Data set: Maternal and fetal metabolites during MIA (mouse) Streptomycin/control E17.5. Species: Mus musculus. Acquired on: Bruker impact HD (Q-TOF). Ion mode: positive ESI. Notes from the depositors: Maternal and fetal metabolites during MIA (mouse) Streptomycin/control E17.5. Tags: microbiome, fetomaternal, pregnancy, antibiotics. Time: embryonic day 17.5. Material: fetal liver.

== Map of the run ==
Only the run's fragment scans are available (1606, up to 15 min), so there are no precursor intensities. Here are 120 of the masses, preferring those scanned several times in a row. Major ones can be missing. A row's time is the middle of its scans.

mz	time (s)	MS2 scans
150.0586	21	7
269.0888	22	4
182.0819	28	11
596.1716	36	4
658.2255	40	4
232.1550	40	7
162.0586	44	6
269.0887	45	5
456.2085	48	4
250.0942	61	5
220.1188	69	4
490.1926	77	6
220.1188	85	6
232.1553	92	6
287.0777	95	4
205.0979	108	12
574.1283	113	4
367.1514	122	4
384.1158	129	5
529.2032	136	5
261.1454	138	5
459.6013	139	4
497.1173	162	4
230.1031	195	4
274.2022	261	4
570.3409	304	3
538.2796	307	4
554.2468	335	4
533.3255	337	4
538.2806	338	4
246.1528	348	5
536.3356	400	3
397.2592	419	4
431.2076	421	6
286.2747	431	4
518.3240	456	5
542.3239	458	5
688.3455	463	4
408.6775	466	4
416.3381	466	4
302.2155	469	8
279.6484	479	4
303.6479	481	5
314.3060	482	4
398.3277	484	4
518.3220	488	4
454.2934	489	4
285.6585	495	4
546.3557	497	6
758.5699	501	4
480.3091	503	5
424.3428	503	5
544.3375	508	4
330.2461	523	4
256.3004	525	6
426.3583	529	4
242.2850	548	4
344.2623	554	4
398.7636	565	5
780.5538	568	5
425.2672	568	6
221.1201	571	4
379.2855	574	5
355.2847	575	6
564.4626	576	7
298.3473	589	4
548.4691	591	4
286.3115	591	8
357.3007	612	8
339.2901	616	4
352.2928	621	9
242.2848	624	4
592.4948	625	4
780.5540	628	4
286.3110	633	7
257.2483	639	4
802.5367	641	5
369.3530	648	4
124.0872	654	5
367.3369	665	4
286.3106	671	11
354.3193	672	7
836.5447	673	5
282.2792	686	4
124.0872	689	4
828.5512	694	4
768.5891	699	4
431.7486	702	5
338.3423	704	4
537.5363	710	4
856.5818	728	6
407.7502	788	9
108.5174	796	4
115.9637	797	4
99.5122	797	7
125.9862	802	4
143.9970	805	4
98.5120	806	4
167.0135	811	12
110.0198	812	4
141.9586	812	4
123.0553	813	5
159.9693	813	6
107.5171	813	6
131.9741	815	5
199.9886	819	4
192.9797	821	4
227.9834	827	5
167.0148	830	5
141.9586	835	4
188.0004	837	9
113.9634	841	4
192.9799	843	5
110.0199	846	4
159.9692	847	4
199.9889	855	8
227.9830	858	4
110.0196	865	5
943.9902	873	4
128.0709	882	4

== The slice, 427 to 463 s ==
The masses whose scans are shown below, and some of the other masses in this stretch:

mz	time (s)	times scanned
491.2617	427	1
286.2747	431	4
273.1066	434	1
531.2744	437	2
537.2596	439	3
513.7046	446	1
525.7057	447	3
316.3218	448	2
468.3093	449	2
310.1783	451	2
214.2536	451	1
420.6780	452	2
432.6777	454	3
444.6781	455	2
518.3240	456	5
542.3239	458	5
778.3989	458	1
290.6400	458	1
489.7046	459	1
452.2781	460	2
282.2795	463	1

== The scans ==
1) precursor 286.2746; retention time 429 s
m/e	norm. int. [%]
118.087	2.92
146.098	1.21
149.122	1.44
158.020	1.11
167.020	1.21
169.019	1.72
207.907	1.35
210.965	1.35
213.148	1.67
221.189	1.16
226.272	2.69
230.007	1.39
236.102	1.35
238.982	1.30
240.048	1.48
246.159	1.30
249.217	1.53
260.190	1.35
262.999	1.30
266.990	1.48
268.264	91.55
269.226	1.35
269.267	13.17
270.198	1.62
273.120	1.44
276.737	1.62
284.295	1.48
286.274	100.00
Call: C17H36NO2+; most likely C17H35NO2 as [M+H]+. No structure assigned.
Fragment ions: 286.274 C17H36NO2+ precursor; 268.264 C17H34NO+ (H2O lost)

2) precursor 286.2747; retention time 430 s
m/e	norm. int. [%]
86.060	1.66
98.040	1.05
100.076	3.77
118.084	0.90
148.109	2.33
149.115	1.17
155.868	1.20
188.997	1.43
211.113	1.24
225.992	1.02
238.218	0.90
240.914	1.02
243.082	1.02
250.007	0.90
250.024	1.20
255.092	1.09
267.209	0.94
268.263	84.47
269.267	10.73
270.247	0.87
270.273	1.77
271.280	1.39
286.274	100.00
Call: C17H36NO2+; most likely C17H35NO2 as [M+H]+. No structure assigned. This scan alone may not settle the call.
Fragment ions: 286.274 C17H36NO2+ precursor; 268.263 C17H34NO+ (H2O lost); 100.076 C5H10NO+

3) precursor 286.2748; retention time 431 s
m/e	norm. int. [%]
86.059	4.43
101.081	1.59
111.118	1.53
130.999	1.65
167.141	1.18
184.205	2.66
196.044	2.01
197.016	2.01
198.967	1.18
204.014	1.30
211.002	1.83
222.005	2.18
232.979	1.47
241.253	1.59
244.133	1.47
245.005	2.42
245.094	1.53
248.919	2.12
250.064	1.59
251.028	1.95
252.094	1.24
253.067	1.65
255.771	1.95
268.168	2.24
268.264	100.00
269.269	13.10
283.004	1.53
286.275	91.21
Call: C17H36NO2+; most likely C17H35NO2 as [M+H]+. No structure assigned. This scan alone may not settle the call.
Fragment ions: 286.275 C17H36NO2+ precursor; 268.264 C17H34NO+ (H2O lost); 86.059 C4H8NO+

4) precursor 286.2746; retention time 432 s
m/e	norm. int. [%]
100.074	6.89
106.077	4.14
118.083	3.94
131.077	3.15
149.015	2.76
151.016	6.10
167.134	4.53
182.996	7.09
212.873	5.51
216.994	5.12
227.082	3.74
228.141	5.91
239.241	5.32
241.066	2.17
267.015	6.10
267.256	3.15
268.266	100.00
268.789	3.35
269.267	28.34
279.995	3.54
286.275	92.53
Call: C17H36NO2+; most likely C17H35NO2 as [M+H]+. No structure assigned.
Fragment ions: 286.275 C17H36NO2+ precursor; 268.266 C17H34NO+ (H2O lost)

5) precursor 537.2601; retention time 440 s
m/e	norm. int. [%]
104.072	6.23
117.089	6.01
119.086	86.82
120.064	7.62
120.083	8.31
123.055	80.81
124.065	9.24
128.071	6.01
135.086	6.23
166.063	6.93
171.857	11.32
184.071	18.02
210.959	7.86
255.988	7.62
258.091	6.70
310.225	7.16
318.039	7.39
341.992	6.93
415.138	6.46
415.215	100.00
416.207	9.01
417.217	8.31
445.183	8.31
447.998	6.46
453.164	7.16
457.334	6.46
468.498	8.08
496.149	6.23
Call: Fragments with one fitting formula: 128.071 C6H10NO2+, 119.086 C9H11+, 104.072 C4H10NO2+. No confident formula. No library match.

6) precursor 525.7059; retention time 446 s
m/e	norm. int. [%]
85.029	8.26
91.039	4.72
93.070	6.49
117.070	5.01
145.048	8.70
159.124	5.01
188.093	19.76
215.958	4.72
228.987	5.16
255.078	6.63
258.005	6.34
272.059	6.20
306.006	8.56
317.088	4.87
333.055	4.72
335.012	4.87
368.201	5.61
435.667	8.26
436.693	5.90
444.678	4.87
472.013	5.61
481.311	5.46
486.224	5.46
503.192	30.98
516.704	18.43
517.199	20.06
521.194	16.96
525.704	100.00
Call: Fragments with one fitting formula: 117.070 C9H9+, 93.070 C7H9+, 91.039 C3H7O3+, 85.029 C4H5O2+. No confident formula. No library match.

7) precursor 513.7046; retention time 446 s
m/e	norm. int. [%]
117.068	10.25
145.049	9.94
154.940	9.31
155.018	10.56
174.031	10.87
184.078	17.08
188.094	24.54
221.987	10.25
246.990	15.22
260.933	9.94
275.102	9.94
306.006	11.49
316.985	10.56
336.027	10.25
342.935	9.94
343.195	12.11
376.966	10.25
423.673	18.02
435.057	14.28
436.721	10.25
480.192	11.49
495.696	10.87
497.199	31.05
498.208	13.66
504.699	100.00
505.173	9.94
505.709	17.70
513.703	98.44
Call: Losses from the precursor: H2O to 495.696. No confident formula. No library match.

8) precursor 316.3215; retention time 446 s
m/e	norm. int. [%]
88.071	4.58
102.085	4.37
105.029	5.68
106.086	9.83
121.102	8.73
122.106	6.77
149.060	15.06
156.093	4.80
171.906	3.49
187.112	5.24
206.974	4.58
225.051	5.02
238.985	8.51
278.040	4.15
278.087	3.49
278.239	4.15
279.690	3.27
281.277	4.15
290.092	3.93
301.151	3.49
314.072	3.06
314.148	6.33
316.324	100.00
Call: Fragments with one fitting formula: 106.086 C4H12NO2+. No confident formula. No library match.

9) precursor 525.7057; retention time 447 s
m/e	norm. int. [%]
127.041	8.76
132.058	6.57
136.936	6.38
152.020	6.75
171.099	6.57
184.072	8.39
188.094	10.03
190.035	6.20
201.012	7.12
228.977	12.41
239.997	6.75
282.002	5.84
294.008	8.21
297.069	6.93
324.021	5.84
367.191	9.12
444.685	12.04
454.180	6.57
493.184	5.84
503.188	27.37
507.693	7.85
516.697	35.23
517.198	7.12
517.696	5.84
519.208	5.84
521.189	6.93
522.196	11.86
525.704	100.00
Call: Losses from the precursor: H2O to 507.693. No confident formula. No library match.

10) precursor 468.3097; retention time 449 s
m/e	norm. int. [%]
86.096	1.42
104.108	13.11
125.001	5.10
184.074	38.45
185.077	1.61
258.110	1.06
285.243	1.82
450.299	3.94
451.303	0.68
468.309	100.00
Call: [M+H]+ of LPC 14:0, C22H46NO7P (rule-based lipid annotation). The spectrum gives chain length, not branching or attachment site.
Fragment ions: 468.309 C22H47NO7P+ precursor; 450.299 C22H45NO6P+ (H2O lost); 285.243 C17H33O3+; 184.074 C5H15NO4P+; 125.001 C2H6O4P+; 104.108 C5H14NO+

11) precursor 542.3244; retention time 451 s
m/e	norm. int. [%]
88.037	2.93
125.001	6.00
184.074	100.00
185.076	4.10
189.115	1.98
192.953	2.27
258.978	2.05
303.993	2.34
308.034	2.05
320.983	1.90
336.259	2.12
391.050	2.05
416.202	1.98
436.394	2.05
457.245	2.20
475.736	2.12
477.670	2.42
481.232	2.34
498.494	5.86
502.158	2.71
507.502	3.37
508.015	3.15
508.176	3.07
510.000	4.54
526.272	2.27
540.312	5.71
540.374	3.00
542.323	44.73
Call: C28H49NO7P+; most likely C28H48NO7P as [M+H]+. No structure assigned. Likely class: Glycerophospholipids.
Fragment ions: 542.323 C28H49NO7P+ precursor; 125.001 C2H6O4P+

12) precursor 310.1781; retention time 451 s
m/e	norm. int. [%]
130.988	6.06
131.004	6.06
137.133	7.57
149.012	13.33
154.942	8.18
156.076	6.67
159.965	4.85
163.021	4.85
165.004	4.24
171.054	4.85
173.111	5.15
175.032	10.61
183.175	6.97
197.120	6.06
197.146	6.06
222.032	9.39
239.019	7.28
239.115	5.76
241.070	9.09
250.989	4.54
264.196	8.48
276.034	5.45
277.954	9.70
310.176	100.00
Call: Best ion formula, uncertain: C18H25NNaO2+. This ion alone may not settle the call.

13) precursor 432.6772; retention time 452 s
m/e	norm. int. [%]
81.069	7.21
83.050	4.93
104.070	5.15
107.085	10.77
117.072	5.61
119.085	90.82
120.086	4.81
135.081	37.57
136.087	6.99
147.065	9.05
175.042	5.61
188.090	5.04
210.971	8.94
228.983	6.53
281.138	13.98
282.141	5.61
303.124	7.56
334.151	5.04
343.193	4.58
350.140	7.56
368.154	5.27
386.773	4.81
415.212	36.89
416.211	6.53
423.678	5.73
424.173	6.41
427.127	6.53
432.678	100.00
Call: Fragments with one fitting formula: 104.070 C4H10NO2+, 83.050 C5H7O+. No confident formula. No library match.

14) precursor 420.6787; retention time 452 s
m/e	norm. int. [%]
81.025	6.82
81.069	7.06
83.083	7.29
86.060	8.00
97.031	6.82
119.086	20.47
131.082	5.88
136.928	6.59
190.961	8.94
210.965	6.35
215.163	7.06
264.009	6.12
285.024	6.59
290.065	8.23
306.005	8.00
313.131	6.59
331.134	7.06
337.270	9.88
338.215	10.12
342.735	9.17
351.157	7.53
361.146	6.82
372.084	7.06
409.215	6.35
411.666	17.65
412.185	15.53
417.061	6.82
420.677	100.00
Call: Fragments with one fitting formula: 119.086 C9H11+, 86.060 C4H8NO+. No confident formula. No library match.

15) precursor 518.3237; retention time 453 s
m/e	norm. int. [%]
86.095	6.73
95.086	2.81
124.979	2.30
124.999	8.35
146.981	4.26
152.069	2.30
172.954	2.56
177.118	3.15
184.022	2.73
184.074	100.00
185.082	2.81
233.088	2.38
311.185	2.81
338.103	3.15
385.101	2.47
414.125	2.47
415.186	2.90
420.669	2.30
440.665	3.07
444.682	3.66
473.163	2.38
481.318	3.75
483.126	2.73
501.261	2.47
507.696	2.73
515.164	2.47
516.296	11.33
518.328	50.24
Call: C26H49NO7P+; most likely C26H48NO7P as [M+H]+. No structure assigned. Likely class: Glycerophospholipids. This scan alone may not settle the call.
Fragment ions: 518.328 C26H49NO7P+ precursor; 124.999 C2H6O4P+

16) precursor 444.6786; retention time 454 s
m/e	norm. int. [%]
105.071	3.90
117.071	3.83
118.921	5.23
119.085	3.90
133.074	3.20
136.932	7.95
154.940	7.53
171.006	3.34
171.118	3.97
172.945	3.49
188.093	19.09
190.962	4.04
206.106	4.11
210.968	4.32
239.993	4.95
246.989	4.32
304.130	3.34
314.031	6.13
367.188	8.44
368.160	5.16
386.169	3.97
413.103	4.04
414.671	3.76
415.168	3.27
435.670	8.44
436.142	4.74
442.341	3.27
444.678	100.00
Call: Fragments with one fitting formula: 117.071 C9H9+, 105.071 C8H9+. No confident formula. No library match.

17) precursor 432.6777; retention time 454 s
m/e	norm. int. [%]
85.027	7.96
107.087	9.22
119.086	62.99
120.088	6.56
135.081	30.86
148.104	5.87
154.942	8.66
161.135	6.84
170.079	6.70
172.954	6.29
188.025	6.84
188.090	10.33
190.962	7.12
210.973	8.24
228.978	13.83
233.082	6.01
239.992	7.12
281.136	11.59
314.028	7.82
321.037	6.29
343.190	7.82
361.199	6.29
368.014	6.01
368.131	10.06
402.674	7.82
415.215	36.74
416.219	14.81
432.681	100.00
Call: Fragments with one fitting formula: 135.081 C9H11O+, 119.086 C9H11+. No confident formula. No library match.

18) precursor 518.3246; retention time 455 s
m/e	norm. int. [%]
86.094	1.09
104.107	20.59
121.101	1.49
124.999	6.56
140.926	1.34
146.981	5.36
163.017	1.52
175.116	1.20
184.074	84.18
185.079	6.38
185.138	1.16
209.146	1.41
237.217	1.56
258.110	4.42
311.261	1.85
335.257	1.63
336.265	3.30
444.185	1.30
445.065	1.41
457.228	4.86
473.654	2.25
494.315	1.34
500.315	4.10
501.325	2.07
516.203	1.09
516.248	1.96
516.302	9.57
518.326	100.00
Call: C26H49NO7P+; most likely C26H48NO7P as [M+H]+. No structure assigned. Likely class: Glycerophospholipids.
Fragment ions: 518.326 C26H49NO7P+ precursor; 500.315 C26H47NO6P+ (H2O lost); 184.074 C5H15NO4P+; 124.999 C2H6O4P+; 104.107 C5H14NO+

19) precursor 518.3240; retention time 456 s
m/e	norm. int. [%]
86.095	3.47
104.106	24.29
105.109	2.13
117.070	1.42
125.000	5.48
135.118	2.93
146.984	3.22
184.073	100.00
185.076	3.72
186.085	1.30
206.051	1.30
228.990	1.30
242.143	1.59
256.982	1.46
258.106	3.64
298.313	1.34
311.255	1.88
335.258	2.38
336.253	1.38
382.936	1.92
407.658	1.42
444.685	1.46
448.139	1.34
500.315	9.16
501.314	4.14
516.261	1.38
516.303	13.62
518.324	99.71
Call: C26H49NO7P+; most likely C26H48NO7P as [M+H]+. No structure assigned. Likely class: Glycerophospholipids.
Fragment ions: 518.324 C26H49NO7P+ precursor; 500.315 C26H47NO6P+ (H2O lost); 184.073 C5H15NO4P+; 125.000 C2H6O4P+; 104.106 C5H14NO+

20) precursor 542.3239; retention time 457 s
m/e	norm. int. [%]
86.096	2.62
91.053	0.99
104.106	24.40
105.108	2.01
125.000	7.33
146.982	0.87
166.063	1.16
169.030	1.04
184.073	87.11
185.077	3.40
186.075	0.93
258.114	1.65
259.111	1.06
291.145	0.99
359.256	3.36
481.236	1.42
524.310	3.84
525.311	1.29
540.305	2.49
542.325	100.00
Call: Fragments are those of a lysophosphatidylcholine. Mass fits LPC 20:5, C28H48NO7P, as [M+H]+. The chain is known only by its carbons and double bonds.
Fragment ions: 542.325 C28H49NO7P+ precursor; 524.310 C28H47NO6P+ (H2O lost); 184.073 C5H15NO4P+; 125.000 C2H6O4P+; 104.106 C5H14NO+

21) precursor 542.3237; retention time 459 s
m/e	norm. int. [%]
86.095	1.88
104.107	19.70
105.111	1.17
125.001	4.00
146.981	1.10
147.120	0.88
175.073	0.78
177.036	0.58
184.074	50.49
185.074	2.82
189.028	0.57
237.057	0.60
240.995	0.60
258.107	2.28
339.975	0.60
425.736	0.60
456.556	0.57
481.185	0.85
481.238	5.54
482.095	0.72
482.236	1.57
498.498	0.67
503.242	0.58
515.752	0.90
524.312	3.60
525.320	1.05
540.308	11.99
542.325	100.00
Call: Likely the lipid LPC 20:5 (C28H48NO7P, [M+H]+).
Fragment ions: 542.325 C28H49NO7P+ precursor; 524.312 C28H47NO6P+ (H2O lost); 184.074 C5H15NO4P+; 125.001 C2H6O4P+; 104.107 C5H14NO+

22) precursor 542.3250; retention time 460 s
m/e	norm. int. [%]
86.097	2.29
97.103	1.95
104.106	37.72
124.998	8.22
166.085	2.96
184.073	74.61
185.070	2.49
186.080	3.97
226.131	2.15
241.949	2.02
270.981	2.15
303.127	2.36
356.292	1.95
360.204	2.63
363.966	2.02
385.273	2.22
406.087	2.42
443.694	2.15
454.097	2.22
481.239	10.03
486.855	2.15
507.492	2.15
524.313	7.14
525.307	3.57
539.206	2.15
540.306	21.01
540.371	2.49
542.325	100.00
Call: Level 3: LPC 20:5 | C28H48NO7P | [M+H]+.
Fragment ions: 542.325 C28H49NO7P+ precursor; 524.313 C28H47NO6P+ (H2O lost); 184.073 C5H15NO4P+; 104.106 C5H14NO+

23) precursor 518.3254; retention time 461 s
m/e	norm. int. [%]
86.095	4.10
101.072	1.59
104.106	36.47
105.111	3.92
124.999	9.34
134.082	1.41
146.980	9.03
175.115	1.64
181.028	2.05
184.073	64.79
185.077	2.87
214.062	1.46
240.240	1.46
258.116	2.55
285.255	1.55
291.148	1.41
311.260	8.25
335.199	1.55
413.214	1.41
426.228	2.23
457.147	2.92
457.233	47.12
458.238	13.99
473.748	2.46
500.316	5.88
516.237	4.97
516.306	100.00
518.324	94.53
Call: C26H49NO7P+; most likely C26H48NO7P as [M+H]+. No structure assigned.

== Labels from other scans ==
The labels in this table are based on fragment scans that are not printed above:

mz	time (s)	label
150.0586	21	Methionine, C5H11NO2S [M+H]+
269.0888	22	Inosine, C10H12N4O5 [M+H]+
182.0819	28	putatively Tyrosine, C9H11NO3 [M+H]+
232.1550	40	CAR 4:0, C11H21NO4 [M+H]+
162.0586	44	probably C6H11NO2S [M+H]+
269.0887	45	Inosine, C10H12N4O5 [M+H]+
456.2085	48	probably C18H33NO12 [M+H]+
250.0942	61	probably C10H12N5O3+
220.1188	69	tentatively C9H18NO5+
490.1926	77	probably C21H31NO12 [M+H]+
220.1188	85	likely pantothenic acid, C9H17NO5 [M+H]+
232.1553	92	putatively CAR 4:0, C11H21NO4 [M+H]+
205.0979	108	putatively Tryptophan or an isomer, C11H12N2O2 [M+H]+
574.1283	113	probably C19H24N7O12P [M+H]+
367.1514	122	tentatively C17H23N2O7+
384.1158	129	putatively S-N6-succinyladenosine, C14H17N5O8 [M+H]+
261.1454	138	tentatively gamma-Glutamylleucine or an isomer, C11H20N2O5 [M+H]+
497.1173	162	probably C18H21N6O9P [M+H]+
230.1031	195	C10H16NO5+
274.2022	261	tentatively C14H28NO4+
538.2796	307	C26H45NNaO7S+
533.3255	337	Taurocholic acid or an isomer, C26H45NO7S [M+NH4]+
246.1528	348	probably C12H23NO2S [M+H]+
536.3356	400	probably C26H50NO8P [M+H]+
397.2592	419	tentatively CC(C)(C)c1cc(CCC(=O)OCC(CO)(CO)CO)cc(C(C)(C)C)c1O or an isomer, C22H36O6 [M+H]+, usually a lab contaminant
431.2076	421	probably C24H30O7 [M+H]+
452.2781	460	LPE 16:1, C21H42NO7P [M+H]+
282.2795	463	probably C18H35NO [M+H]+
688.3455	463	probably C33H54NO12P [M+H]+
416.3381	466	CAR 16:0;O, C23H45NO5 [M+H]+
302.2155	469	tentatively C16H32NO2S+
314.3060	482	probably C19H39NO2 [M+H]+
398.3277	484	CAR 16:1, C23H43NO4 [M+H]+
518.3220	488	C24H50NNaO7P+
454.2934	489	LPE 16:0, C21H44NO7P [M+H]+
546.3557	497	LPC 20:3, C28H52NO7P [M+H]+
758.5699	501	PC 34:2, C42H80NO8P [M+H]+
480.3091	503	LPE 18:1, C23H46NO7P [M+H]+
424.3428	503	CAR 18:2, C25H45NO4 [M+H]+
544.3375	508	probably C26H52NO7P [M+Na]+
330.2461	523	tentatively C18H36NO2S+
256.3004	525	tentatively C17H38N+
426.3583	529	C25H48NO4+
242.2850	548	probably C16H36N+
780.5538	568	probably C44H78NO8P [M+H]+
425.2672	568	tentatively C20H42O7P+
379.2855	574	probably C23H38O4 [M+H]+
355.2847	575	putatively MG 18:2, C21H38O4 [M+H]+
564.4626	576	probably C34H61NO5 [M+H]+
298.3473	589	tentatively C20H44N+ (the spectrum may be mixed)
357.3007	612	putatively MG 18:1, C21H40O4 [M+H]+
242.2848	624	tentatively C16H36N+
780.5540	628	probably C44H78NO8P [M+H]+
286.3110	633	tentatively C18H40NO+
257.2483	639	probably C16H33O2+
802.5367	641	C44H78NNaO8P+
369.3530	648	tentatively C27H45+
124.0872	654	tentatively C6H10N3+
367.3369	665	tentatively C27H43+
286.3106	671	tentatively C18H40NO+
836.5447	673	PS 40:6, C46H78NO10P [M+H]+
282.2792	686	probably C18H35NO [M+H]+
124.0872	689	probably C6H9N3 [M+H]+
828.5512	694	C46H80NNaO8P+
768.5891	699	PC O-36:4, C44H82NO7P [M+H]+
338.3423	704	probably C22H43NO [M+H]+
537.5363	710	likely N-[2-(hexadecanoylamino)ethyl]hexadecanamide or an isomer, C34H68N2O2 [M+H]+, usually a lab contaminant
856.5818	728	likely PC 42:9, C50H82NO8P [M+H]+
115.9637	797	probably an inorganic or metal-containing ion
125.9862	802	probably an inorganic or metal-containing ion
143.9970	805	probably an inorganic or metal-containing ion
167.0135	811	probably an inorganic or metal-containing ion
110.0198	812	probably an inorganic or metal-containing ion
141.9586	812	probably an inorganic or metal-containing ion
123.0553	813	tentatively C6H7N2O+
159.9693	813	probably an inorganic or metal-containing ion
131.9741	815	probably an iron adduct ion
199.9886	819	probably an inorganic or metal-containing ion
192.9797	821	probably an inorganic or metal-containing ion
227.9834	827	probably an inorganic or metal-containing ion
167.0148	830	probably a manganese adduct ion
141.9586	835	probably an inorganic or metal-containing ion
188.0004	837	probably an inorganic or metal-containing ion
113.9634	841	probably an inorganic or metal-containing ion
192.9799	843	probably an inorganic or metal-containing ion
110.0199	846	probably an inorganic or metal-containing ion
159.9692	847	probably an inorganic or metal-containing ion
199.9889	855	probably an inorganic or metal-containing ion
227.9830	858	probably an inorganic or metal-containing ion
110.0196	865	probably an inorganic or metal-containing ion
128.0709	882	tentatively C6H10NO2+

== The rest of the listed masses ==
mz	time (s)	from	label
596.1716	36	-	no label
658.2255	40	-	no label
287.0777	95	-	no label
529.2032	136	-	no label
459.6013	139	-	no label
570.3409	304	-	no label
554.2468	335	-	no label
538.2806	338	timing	probably [M+Na]+ of the molecule that gives 533.3255 (Taurocholic acid or an isomer)
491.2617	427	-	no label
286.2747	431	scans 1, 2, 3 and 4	probably C17H35NO2 [M+H]+
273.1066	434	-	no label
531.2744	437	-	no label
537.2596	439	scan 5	no label
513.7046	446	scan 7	no label
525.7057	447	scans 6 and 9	no label
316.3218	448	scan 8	no label
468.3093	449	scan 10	LPC 14:0, C22H46NO7P [M+H]+
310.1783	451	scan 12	tentatively C18H25NNaO2+
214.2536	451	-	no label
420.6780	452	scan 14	no label
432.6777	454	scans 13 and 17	no label
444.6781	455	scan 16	no label
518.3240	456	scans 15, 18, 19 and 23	probably C26H48NO7P [M+H]+
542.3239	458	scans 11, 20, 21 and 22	LPC 20:5, C28H48NO7P [M+H]+
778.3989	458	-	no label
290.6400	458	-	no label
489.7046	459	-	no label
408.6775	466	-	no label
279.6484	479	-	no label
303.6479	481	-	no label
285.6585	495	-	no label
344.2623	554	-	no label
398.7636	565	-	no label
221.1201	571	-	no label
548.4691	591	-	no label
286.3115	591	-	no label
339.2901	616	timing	probably [M+H-H2O]+ of the molecule that gives 357.3007 (putatively MG 18:1)
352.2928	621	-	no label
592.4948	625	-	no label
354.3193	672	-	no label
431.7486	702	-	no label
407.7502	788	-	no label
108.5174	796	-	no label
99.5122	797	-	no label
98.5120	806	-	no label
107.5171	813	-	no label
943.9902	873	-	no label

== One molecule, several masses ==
- At 337 s, 2 masses probably come from one molecule, Taurocholic acid or an isomer (C26H45NO7S): 533.3255 [M+NH4]+ and 538.2806 [M+Na]+.
- At 612 s, 2 masses probably come from one molecule, putatively MG 18:1 (C21H40O4): 357.3007 [M+H]+ and 339.2901 [M+H-H2O]+.